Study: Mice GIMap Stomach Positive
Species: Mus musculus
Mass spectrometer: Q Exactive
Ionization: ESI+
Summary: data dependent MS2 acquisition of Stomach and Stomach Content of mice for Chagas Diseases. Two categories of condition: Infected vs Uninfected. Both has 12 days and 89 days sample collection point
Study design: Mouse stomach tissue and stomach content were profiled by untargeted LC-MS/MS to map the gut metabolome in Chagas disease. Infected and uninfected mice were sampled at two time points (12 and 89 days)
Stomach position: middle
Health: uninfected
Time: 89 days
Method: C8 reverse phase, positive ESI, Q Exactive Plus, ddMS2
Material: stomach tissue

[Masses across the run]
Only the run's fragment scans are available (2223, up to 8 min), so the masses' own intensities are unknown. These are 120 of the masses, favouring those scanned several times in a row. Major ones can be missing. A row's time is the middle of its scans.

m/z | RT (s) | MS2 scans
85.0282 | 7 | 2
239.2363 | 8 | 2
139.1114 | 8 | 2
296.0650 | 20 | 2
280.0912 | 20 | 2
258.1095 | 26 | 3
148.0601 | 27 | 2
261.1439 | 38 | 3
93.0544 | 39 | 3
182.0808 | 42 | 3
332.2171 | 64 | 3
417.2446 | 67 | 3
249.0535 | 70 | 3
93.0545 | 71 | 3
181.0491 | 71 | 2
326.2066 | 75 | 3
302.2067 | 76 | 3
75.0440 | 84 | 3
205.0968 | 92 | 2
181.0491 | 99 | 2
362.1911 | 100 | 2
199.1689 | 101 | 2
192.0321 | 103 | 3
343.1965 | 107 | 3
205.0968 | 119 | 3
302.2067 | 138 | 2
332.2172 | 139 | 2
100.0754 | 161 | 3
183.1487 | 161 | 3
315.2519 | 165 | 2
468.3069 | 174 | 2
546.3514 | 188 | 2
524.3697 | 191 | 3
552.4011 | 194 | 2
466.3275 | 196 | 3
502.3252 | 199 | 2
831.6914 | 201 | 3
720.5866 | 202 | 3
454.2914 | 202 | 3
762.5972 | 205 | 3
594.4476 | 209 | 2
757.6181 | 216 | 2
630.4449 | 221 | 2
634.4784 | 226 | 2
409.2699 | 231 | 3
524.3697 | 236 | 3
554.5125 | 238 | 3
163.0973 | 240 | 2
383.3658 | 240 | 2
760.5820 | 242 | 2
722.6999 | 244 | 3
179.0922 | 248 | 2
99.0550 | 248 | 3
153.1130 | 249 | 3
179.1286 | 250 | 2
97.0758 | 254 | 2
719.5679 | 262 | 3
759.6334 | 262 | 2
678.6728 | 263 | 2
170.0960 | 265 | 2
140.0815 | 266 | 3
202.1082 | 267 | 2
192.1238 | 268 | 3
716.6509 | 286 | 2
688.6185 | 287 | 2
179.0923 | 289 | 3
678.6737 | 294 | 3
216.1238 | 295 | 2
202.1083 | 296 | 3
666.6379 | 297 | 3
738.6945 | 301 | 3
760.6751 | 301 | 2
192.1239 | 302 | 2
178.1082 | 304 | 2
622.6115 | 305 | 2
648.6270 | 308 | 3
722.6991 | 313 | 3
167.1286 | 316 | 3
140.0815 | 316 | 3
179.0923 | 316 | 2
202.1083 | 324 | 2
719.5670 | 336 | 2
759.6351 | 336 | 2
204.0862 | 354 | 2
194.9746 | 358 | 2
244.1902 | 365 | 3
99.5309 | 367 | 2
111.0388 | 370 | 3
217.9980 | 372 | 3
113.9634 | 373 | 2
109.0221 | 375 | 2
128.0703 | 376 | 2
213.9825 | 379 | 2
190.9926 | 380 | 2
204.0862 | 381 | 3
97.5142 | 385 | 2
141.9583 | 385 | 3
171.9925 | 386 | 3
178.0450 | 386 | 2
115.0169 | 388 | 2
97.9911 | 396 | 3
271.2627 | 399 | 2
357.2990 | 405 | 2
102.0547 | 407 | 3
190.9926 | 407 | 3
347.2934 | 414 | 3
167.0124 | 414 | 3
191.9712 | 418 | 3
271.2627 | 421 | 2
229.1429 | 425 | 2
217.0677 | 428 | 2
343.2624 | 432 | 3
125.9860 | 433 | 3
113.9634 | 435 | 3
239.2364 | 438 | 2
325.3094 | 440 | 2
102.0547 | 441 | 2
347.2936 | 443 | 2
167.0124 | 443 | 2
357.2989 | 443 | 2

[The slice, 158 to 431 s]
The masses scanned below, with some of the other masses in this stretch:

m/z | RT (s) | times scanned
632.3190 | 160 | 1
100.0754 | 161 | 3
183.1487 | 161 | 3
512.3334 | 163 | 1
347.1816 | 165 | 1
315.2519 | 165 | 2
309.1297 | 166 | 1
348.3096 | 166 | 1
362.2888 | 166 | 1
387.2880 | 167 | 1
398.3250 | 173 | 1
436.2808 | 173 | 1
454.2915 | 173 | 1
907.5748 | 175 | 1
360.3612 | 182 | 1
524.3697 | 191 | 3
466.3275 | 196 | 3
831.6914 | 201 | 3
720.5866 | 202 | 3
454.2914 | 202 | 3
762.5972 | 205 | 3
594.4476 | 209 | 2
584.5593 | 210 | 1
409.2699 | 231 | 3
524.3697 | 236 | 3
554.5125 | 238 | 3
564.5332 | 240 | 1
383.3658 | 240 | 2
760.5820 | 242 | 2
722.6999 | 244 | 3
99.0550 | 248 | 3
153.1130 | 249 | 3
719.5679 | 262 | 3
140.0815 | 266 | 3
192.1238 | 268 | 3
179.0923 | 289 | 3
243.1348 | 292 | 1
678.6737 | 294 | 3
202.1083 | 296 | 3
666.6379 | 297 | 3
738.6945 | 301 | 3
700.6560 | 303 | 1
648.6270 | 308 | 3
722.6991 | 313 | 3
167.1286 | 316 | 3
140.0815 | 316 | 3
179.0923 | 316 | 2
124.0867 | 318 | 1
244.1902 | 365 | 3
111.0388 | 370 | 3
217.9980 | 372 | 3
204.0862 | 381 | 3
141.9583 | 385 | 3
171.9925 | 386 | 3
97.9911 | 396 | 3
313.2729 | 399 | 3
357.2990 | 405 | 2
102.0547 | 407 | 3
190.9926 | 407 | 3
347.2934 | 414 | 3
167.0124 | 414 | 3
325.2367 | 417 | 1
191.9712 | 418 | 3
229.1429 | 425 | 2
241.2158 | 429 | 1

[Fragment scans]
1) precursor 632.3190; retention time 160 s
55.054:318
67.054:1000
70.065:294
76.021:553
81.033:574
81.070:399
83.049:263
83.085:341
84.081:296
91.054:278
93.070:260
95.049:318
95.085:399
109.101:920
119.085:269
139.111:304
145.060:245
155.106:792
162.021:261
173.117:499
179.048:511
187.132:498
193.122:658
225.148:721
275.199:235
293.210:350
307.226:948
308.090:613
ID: Ion C29H50N3O10S+, likely [M+H]+ of C29H49N3O10S; structure open. Confidence 0.72.
Ranked candidates for C29H49N3O10S [M+H]+: 0.07 CCCCCC(O)C(C=CC(=O)CCCCCCCC(=O)OC)SCC(NC(=O)CCC(N)C(=O)O)C(=O)NCC(=O)O (in silico); 0.03 CCC=CCC=CC(SCC(NC(=O)CCC(N)C(=O)O)C(=O)NCC(=O)O)C(O)C(O)CCCCCCCC(=O)OC (in silico); 0.90 not listed
Annotated peaks: 307.226 C19H31O3+; 293.210 C18H29O3+; 275.199 C18H27O2+; 225.148 C13H21O3+; 193.122 C12H17O2+; 187.132 C10H19O3+; 173.117 C9H17O3+; 162.021 C5H8NO3S+; 155.106 C9H15O2+; 145.060 C5H9N2O3+; 139.111 C9H15O+; 119.085 C9H11+; 109.101 C8H13+; 95.085 C7H11+; 95.049 C6H7O+; 93.070 C7H9+; 91.054 C7H7+; 84.081 C5H10N+; 83.085 C6H11+; 83.049 C5H7O+; 81.070 C6H9+; 81.033 C5H5O+; 76.021 C2H6NS+; 70.065 C4H8N+; 67.054 C5H7+; 55.054 C4H7+

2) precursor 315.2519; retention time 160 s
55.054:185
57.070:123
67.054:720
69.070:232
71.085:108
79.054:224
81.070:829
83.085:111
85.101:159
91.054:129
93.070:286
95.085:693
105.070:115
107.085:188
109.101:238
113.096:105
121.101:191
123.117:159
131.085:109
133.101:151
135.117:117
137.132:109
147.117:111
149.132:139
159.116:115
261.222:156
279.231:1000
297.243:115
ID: Tentatively the lipid FA 18:1;O2 (C18H34O4, [M+H]+). Confidence 0.54.
Annotated peaks: 297.243 C18H33O3+ (H2O lost); 279.231 C18H31O2+ (2 H2O lost); 261.222 C18H29O+ (3 H2O lost); 159.116 C12H15+; 149.132 C11H17+; 147.117 C11H15+; 137.132 C10H17+; 135.117 C10H15+; 133.101 C10H13+; 131.085 C10H11+; 123.117 C9H15+; 121.101 C9H13+; 113.096 C7H13O+; 109.101 C8H13+; 107.085 C8H11+; 105.070 C8H9+; 95.085 C7H11+; 93.070 C7H9+; 91.054 C7H7+; 85.101 C6H13+; 83.085 C6H11+; 81.070 C6H9+; 79.054 C6H7+; 71.085 C5H11+; 69.070 C5H9+; 67.054 C5H7+; 57.070 C4H9+; 55.054 C4H7+

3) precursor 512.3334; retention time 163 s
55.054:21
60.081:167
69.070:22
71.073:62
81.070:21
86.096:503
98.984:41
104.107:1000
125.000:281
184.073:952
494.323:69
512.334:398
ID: Tentatively the lipid LPC 16:0;O (C24H50NO8P, [M+H]+). Confidence 0.97.
Annotated peaks: 512.334 precursor; 494.323 C24H49NO7P+ (H2O lost); 184.073 C5H15NO4P+; 125.000 C2H6O4P+; 104.107 C5H14NO+; 98.984 H4O4P+; 86.096 C5H12N+; 60.081 C3H10N+

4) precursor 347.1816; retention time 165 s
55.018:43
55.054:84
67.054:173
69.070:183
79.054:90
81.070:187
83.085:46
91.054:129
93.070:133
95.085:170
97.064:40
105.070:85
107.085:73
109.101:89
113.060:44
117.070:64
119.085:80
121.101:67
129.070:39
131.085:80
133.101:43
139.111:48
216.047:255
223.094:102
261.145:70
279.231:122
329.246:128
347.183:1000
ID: Ion C18H28NaO5+, likely [M+Na]+ of C18H28O5; structure open. This scan alone may not settle the call. Confidence 0.74.
Annotated peaks: 347.183 precursor; 261.145 C14H22NaO3+ (C4H6O2 lost); 223.094 C10H16NaO4+; 139.111 C9H15O+; 133.101 C10H13+; 131.085 C10H11+; 129.070 C10H9+; 121.101 C9H13+; 119.085 C9H11+; 117.070 C9H9+; 113.060 C6H9O2+; 109.101 C8H13+; 107.085 C8H11+; 105.070 C8H9+; 97.064 C6H9O+; 95.085 C7H11+; 93.070 C7H9+; 91.054 C7H7+; 83.085 C6H11+; 81.070 C6H9+; 79.054 C6H7+; 69.070 C5H9+; 67.054 C5H7+; 55.054 C4H7+; 55.018 C3H3O+

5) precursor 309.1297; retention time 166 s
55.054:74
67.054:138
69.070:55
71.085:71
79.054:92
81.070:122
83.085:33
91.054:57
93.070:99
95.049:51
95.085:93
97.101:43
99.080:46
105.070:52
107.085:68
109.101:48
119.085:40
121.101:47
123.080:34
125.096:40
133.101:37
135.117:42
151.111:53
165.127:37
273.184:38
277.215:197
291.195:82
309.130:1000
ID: Tentative composition C14H22NaO6+. Another ion of the same compound would help confirm this. Confidence 0.71.
Annotated peaks: 309.130 precursor; 165.127 C11H17O+; 151.111 C10H15O+; 135.117 C10H15+; 133.101 C10H13+; 125.096 C8H13O+; 123.080 C8H11O+; 121.101 C9H13+; 119.085 C9H11+; 109.101 C8H13+; 107.085 C8H11+; 105.070 C8H9+; 99.080 C6H11O+; 97.101 C7H13+; 95.085 C7H11+; 95.049 C6H7O+; 93.070 C7H9+; 91.054 C7H7+; 83.085 C6H11+; 81.070 C6H9+; 79.054 C6H7+; 71.085 C5H11+; 69.070 C5H9+; 67.054 C5H7+; 55.054 C4H7+

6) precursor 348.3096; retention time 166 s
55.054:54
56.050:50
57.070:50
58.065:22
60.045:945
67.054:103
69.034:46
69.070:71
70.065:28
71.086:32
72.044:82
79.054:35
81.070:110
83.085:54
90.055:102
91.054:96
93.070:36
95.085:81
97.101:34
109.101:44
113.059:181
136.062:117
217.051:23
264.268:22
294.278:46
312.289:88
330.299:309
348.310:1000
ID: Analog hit: Cer 20:0;O3 | [M+H]+ | delta -12.0000 | -C. Likely C19H41NO4, observed as [M+H]+. The formula is firmer than the structure.
Annotated peaks: 348.310 precursor; 330.299 C19H40NO3+ (H2O lost); 312.289 C19H38NO2+ (2 H2O lost); 294.278 C19H36NO+ (3 H2O lost); 264.268 C18H34N+; 109.101 C8H13+; 97.101 C7H13+; 95.085 C7H11+; 93.070 C7H9+; 91.054 C7H7+; 90.055 C3H8NO2+; 83.085 C6H11+; 81.070 C6H9+; 79.054 C6H7+; 72.044 C3H6NO+; 71.086 C5H11+; 70.065 C4H8N+; 69.070 C5H9+; 67.054 C5H7+; 60.045 C2H6NO+; 58.065 C3H8N+; 57.070 C4H9+; 56.050 C3H6N+; 55.054 C4H7+

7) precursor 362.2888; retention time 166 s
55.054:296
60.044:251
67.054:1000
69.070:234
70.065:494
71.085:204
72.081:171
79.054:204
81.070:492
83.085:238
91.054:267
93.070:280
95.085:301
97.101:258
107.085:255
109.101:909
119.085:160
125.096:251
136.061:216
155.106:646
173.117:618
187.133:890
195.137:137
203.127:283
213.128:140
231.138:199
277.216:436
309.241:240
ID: Ion formula C19H40NO5+; adduct and structure open. Confidence 1.00. Class: Fatty Acyls.
Annotated peaks: 309.241 C19H33O3+ (2 H2O + NH3 lost); 277.216 C18H29O2+; 203.127 C10H19O4+; 195.137 C12H19O2+; 187.133 C10H19O3+; 173.117 C9H17O3+; 155.106 C9H15O2+; 125.096 C8H13O+; 119.085 C9H11+; 109.101 C8H13+; 107.085 C8H11+; 97.101 C7H13+; 95.085 C7H11+; 93.070 C7H9+; 91.054 C7H7+; 83.085 C6H11+; 81.070 C6H9+; 79.054 C6H7+; 71.085 C5H11+; 69.070 C5H9+; 67.054 C5H7+; 55.054 C4H7+

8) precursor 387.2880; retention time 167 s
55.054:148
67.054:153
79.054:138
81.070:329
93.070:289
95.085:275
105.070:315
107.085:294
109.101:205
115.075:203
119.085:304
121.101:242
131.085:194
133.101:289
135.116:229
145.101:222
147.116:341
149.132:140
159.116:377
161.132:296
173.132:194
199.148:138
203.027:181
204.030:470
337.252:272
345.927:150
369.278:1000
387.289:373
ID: [M+H-2H2O]+ of C25H42O5; probably COC(=O)CCC(C)C1CCC2C3C(O)C(O)C4CC(O)CCC4(C)C3CCC12C or a near isomer. Confidence 0.81.
Ranked candidates: 0.22 COC(=O)CCC(C)C1CCC2C3C(O)C(O)C4CC(O)CCC4(C)C3CCC12C as [M+H-2H2O]+; 0.08 COC(=O)CCC(C)C1CCC2C3C(O)CC4(O)CC(O)CCC4(C)C3CCC12C as [M+H-2H2O]+; 0.04 COC(=O)CCC(C)C1CCC2C3CC(=O)C4CC(O)CCC4(C)C3CCC12C as [M+H-H2O]+; 0.66 not listed
Annotated peaks: 387.289 precursor; 369.278 C25H37O2+ (H2O lost); 337.252 C24H33O+; 199.148 C15H19+; 173.132 C13H17+; 161.132 C12H17+; 159.116 C12H15+; 149.132 C11H17+; 147.116 C11H15+; 145.101 C11H13+; 135.116 C10H15+; 133.101 C10H13+; 131.085 C10H11+; 121.101 C9H13+; 119.085 C9H11+; 115.075 C6H11O2+; 109.101 C8H13+; 107.085 C8H11+; 105.070 C8H9+; 95.085 C7H11+; 93.070 C7H9+; 81.070 C6H9+; 79.054 C6H7+; 67.054 C5H7+; 55.054 C4H7+

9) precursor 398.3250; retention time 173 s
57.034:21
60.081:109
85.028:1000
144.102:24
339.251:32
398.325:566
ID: Level 3: CAR 16:1 | C23H43NO4 | [M+H]+.
Annotated peaks: 398.325 precursor; 85.028 C4H5O2+; 60.081 C3H10N+

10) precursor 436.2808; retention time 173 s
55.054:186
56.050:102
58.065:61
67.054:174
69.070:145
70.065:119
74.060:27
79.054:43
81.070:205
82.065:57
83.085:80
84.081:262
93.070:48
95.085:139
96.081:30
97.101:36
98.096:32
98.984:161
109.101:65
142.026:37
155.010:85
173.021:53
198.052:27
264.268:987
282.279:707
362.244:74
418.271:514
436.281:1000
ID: Comes out with scan 9, and together they fit one molecule, C23H43NO4, as [M+H]+ there and [M+K]+ here. The ion is then C23H43KNO4+.
Annotated peaks: 436.281 precursor; 418.271 C23H41KNO3+ (H2O lost); 362.244 C20H37KNO2+ (C3H6O2 lost); 282.279 C18H36NO+; 264.268 C18H34N+; 173.021 C5H10KO4+; 155.010 C5H8KO3+; 109.101 C8H13+; 98.984 C2H4KO2+; 95.085 C7H11+; 93.070 C7H9+; 84.081 C5H10N+; 83.085 C6H11+; 82.065 C5H8N+; 81.070 C6H9+; 79.054 C6H7+; 70.065 C4H8N+; 69.070 C5H9+; 67.054 C5H7+; 58.065 C3H8N+; 56.050 C3H6N+; 55.054 C4H7+

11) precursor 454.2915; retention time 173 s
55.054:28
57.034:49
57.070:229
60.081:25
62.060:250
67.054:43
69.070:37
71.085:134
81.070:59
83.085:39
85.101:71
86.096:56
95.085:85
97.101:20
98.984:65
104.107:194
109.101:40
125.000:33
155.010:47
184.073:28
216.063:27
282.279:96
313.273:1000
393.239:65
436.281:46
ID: Fragments are those of a lysophosphatidylethanolamine. Mass fits LPE 16:0, C21H44NO7P, as [M+H]+.
Annotated peaks: 436.281 C21H43NO6P+ (H2O lost); 393.239 C19H38O6P+ (C2H7NO lost); 313.273 C19H37O3+; 282.279 C18H36NO+; 155.010 C3H8O5P+; 109.101 C8H13+; 98.984 H4O4P+; 95.085 C7H11+; 85.101 C6H13+; 81.070 C6H9+; 71.085 C5H11+; 67.054 C5H7+; 62.060 C2H8NO+; 57.070 C4H9+; 57.034 C3H5O+

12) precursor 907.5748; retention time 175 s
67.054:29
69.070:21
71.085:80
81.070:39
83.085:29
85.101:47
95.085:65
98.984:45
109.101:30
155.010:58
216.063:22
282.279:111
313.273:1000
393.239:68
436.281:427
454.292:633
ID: Comes out with scan 11, and the two masses fit one molecule, C21H44NO7P, as [M+H]+ there and [2M+H]+ here. The ion is then C42H89N2O14P2+.
Annotated peaks: 454.292 C21H45NO7P+; 436.281 C21H43NO6P+; 313.273 C19H37O3+; 282.279 C18H36NO+; 155.010 C3H8O5P+; 98.984 H4O4P+; 95.085 C7H11+; 85.101 C6H13+; 71.085 C5H11+

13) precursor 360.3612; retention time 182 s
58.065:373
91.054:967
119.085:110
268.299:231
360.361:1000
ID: Ion C25H46N+, likely [M]+ of C25H46N; structure open. Confidence 0.95.
Ranked candidates for C25H46N [M]+: 0.49 (4-ethylphenyl)methyl-dimethyl-tetradecylazanium, CCCCCCCCCCCCCC[N+](C)(C)Cc1ccc(CC)cc1; 0.13 Cetalkonium, CCCCCCCCCCCCCCCC[N+](C)(C)Cc1ccccc1; 0.38 not listed
Annotated peaks: 360.361 precursor; 268.299 C18H38N+ (C7H8 lost); 119.085 C9H11+; 91.054 C7H7+; 58.065 C3H8N+

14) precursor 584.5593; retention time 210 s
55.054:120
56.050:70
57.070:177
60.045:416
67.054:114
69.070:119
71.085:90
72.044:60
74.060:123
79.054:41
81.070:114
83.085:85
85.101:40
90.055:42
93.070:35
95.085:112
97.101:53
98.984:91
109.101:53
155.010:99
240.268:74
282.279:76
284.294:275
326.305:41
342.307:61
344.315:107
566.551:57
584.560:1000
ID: Tentative composition C36H74NO4+. Confidence 0.89.
Annotated peaks: 584.560 precursor; 566.551 C36H72NO3+ (H2O lost); 344.315 C20H42NO3+; 326.305 C20H40NO2+; 284.294 C18H38NO+; 282.279 C18H36NO+; 240.268 C16H34N+; 109.101 C8H13+; 97.101 C7H13+; 95.085 C7H11+; 93.070 C7H9+; 90.055 C3H8NO2+; 85.101 C6H13+; 83.085 C6H11+; 81.070 C6H9+; 79.054 C6H7+; 74.060 C3H8NO+; 72.044 C3H6NO+; 71.085 C5H11+; 69.070 C5H9+; 67.054 C5H7+; 60.045 C2H6NO+; 57.070 C4H9+; 56.050 C3H6N+; 55.054 C4H7+

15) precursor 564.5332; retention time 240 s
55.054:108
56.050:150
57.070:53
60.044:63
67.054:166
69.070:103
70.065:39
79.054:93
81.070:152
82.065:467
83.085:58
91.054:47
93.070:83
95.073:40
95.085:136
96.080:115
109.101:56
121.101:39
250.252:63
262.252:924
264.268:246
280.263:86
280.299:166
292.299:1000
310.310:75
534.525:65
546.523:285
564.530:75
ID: Ion formula C36H70NO3+; adduct and structure open. Confidence 1.00.
Annotated peaks: 564.530 precursor; 546.523 C36H68NO2+ (H2O lost); 534.525 C35H68NO2+ (CH2O lost); 310.310 C20H40NO+; 292.299 C20H38N+; 280.299 C19H38N+; 280.263 C18H34NO+; 264.268 C18H34N+; 262.252 C18H32N+; 250.252 C17H32N+; 109.101 C8H13+; 96.080 C6H10N+; 95.085 C7H11+; 93.070 C7H9+; 91.054 C7H7+; 83.085 C6H11+; 82.065 C5H8N+; 81.070 C6H9+; 79.054 C6H7+; 69.070 C5H9+; 67.054 C5H7+; 60.044 C2H6NO+; 57.070 C4H9+; 56.050 C3H6N+; 55.054 C4H7+

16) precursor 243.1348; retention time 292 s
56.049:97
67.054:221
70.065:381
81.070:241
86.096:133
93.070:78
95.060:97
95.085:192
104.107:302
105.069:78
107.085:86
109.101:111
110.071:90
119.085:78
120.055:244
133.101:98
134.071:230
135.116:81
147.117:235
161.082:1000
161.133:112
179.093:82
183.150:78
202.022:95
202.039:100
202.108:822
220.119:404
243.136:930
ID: Ion formula C12H15N6+; adduct and structure open. Another ion of the same compound would help confirm this. Confidence 0.95.
Annotated peaks: 243.136 precursor; 202.108 C10H12N5+ (C2H3N lost); 161.082 C8H9N4+ (C4H6N2 lost); 134.071 C7H8N3+; 120.055 C6H6N3+; 110.071 C5H8N3+; 109.101 C8H13+; 107.085 C8H11+; 105.069 C8H9+; 95.085 C7H11+; 95.060 C5H7N2+; 93.070 C7H9+; 81.070 C6H9+; 70.065 C4H8N+; 67.054 C5H7+; 56.049 C3H6N+

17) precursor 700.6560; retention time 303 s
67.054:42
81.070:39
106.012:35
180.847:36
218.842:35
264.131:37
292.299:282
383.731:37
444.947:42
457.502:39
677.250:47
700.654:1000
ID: Lipid Cer 44:1;O2 (C44H87NO3, [M+Na]+); chains and positions are not fixed. Another ion of the same compound would help confirm this. Confidence 0.91.
Annotated peaks: 700.654 precursor; 292.299 C20H38N+; 81.070 C6H9+; 67.054 C5H7+

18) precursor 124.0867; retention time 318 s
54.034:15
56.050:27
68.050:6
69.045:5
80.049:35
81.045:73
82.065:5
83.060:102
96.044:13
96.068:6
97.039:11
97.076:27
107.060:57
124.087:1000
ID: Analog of 5-methylcytosine (Cc1cnc(=O)[nH]c1N); mass difference -1.9793, +CH2 -O. Likely C6H9N3, observed as [M+H]+. The formula is firmer than the structure.
Annotated peaks: 124.087 precursor; 107.060 C6H7N2+ (NH3 lost); 83.060 C4H7N2+ (C2H3N lost); 81.045 C4H5N2+ (C2H5N lost); 80.049 C5H6N+ (CH4N2 lost); 69.045 C3H5N2+ (C3H5N lost); 56.050 C3H6N+ (C3H4N2 lost); 54.034 C3H4N+ (C3H6N2 lost)

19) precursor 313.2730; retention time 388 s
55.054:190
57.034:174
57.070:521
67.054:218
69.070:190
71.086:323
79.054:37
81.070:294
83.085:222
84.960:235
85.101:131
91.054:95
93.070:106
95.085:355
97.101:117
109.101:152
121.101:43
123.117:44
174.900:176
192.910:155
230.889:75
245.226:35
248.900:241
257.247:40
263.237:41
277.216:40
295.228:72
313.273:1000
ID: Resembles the [M+H-H2O]+ spectrum of MG 22:0 (m/z 397.3676); the precursor differs by -C6H12. That gives C19H37O3+. The link is tentative.
Annotated peaks: 313.273 precursor; 123.117 C9H15+; 121.101 C9H13+; 109.101 C8H13+; 97.101 C7H13+; 95.085 C7H11+; 93.070 C7H9+; 91.054 C7H7+; 85.101 C6H13+; 83.085 C6H11+; 81.070 C6H9+; 79.054 C6H7+; 71.086 C5H11+; 69.070 C5H9+; 67.054 C5H7+; 57.070 C4H9+; 57.034 C3H5O+; 55.054 C4H7+

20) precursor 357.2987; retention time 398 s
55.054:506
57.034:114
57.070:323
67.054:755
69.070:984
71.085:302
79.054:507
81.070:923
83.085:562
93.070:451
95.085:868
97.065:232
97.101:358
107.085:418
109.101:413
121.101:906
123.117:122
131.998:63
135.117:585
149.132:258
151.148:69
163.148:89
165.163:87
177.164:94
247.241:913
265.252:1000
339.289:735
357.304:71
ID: Lipid MG 18:1 (C21H40O4, [M+H]+); chains and positions are not fixed. Confidence 0.98.
Annotated peaks: 339.289 C21H39O3+ (H2O lost); 265.252 C18H33O+ (C3H8O3 lost); 247.241 C18H31+; 177.164 C13H21+; 165.163 C12H21+; 163.148 C12H19+; 151.148 C11H19+; 149.132 C11H17+; 135.117 C10H15+; 123.117 C9H15+; 121.101 C9H13+; 109.101 C8H13+; 107.085 C8H11+; 97.101 C7H13+; 97.065 C6H9O+; 95.085 C7H11+; 93.070 C7H9+; 83.085 C6H11+; 81.070 C6H9+; 79.054 C6H7+; 71.085 C5H11+; 69.070 C5H9+; 67.054 C5H7+; 57.070 C4H9+; 57.034 C3H5O+; 55.054 C4H7+

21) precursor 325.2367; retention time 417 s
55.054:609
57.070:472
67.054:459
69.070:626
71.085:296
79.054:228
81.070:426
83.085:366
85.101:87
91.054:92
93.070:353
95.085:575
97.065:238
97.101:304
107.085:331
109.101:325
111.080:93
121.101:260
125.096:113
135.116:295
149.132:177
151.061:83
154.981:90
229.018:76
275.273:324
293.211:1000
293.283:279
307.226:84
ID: Ion formula C19H33O4+; adduct and structure open. Confidence 1.00.
Annotated peaks: 307.226 C19H31O3+ (H2O lost); 293.211 C18H29O3+ (CH4O lost); 149.132 C11H17+; 135.116 C10H15+; 125.096 C8H13O+; 121.101 C9H13+; 111.080 C7H11O+; 109.101 C8H13+; 107.085 C8H11+; 97.101 C7H13+; 97.065 C6H9O+; 95.085 C7H11+; 93.070 C7H9+; 91.054 C7H7+; 85.101 C6H13+; 83.085 C6H11+; 81.070 C6H9+; 79.054 C6H7+; 71.085 C5H11+; 69.070 C5H9+; 67.054 C5H7+; 57.070 C4H9+; 55.054 C4H7+

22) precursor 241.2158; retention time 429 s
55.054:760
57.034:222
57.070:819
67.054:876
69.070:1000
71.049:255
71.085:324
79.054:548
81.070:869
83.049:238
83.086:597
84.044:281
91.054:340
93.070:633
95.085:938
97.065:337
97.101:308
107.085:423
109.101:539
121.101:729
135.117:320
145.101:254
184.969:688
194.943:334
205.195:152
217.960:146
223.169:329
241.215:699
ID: Ion formula C15H29O2+; adduct and structure open. Confidence 1.00.
Annotated peaks: 241.215 precursor; 205.195 C15H25+ (2 H2O lost); 121.101 C9H13+; 109.101 C8H13+; 107.085 C8H11+; 97.101 C7H13+; 97.065 C6H9O+; 95.085 C7H11+; 93.070 C7H9+; 91.054 C7H7+; 83.086 C6H11+; 83.049 C5H7O+; 81.070 C6H9+; 79.054 C6H7+; 71.085 C5H11+; 71.049 C4H7O+; 69.070 C5H9+; 67.054 C5H7+; 57.070 C4H9+; 57.034 C3H5O+; 55.054 C4H7+

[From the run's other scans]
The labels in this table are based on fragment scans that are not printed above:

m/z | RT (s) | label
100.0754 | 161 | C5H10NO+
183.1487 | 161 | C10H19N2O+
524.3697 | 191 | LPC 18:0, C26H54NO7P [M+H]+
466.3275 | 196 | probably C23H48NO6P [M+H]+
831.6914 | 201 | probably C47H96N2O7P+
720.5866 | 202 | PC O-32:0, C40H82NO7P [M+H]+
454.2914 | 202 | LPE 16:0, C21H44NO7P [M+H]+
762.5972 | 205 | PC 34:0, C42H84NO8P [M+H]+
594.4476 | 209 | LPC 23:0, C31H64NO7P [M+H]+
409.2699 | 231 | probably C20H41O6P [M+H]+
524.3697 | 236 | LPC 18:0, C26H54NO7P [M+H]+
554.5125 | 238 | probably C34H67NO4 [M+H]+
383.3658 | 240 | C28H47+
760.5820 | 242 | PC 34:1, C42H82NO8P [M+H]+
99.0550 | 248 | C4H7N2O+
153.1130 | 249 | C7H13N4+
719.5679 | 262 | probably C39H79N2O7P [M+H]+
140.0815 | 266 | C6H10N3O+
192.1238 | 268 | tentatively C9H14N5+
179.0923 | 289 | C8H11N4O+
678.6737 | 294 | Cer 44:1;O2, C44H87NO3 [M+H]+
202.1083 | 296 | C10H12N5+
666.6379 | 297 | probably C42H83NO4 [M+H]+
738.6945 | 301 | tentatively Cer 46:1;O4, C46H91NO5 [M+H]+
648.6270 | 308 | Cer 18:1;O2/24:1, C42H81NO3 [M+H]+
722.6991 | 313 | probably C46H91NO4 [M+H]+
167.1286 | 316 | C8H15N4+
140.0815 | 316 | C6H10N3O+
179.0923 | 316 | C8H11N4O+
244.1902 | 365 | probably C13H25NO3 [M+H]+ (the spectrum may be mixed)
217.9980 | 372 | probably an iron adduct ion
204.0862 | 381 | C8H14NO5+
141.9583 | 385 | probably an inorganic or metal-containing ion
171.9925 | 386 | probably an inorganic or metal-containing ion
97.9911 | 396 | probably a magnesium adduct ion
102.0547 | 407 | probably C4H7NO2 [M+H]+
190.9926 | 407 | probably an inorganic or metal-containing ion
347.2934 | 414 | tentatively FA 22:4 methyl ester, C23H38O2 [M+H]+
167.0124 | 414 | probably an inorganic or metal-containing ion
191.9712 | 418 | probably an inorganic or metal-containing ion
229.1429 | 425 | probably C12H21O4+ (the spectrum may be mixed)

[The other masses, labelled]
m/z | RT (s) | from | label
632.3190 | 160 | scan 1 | probably C29H49N3O10S [M+H]+
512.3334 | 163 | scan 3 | tentatively LPC 16:0;O, C24H50NO8P [M+H]+
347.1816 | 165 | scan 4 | probably C18H28O5 [M+Na]+
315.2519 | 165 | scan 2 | tentatively FA 18:1;O2, C18H34O4 [M+H]+
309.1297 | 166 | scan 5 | tentatively C14H22NaO6+
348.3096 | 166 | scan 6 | probably C19H41NO4 [M+H]+
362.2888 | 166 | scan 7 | C19H40NO5+
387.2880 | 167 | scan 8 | likely COC(=O)CCC(C)C1CCC2C3C(O)C(O)C4CC(O)CCC4(C)C3CCC12C or an isomer, C25H42O5 [M+H-2H2O]+
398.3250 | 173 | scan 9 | CAR 16:1, C23H43NO4 [M+H]+
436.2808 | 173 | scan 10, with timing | probably [M+K]+ of the molecule that gives 398.3250 (CAR 16:1)
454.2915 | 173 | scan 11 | LPE 16:0, C21H44NO7P [M+H]+
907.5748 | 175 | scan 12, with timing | probably [2M+H]+ of the molecule that gives 454.2915 (LPE 16:0)
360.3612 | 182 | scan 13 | probably C25H46N [M]+
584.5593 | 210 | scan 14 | tentatively C36H74NO4+
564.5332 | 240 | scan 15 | C36H70NO3+
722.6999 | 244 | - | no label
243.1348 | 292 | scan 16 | probably C12H15N6+
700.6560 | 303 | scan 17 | likely Cer 44:1;O2, C44H87NO3 [M+Na]+
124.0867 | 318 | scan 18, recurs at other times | probably C6H9N3 [M+H]+ (perhaps background, or a peak's tail)
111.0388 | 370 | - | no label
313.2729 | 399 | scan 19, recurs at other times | C19H37O3+ (perhaps background, or a peak's tail)
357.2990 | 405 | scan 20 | MG 18:1, C21H40O4 [M+H]+
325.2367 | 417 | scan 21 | C19H33O4+
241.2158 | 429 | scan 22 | C15H29O2+

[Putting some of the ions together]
- At 173 s, 2 masses probably come from one molecule, CAR 16:1 (C23H43NO4): 398.3250 [M+H]+ and 436.2808 [M+K]+.
- At 173 s, 2 masses probably come from one molecule, LPE 16:0 (C21H44NO7P): 454.2915 [M+H]+ and 907.5748 [2M+H]+.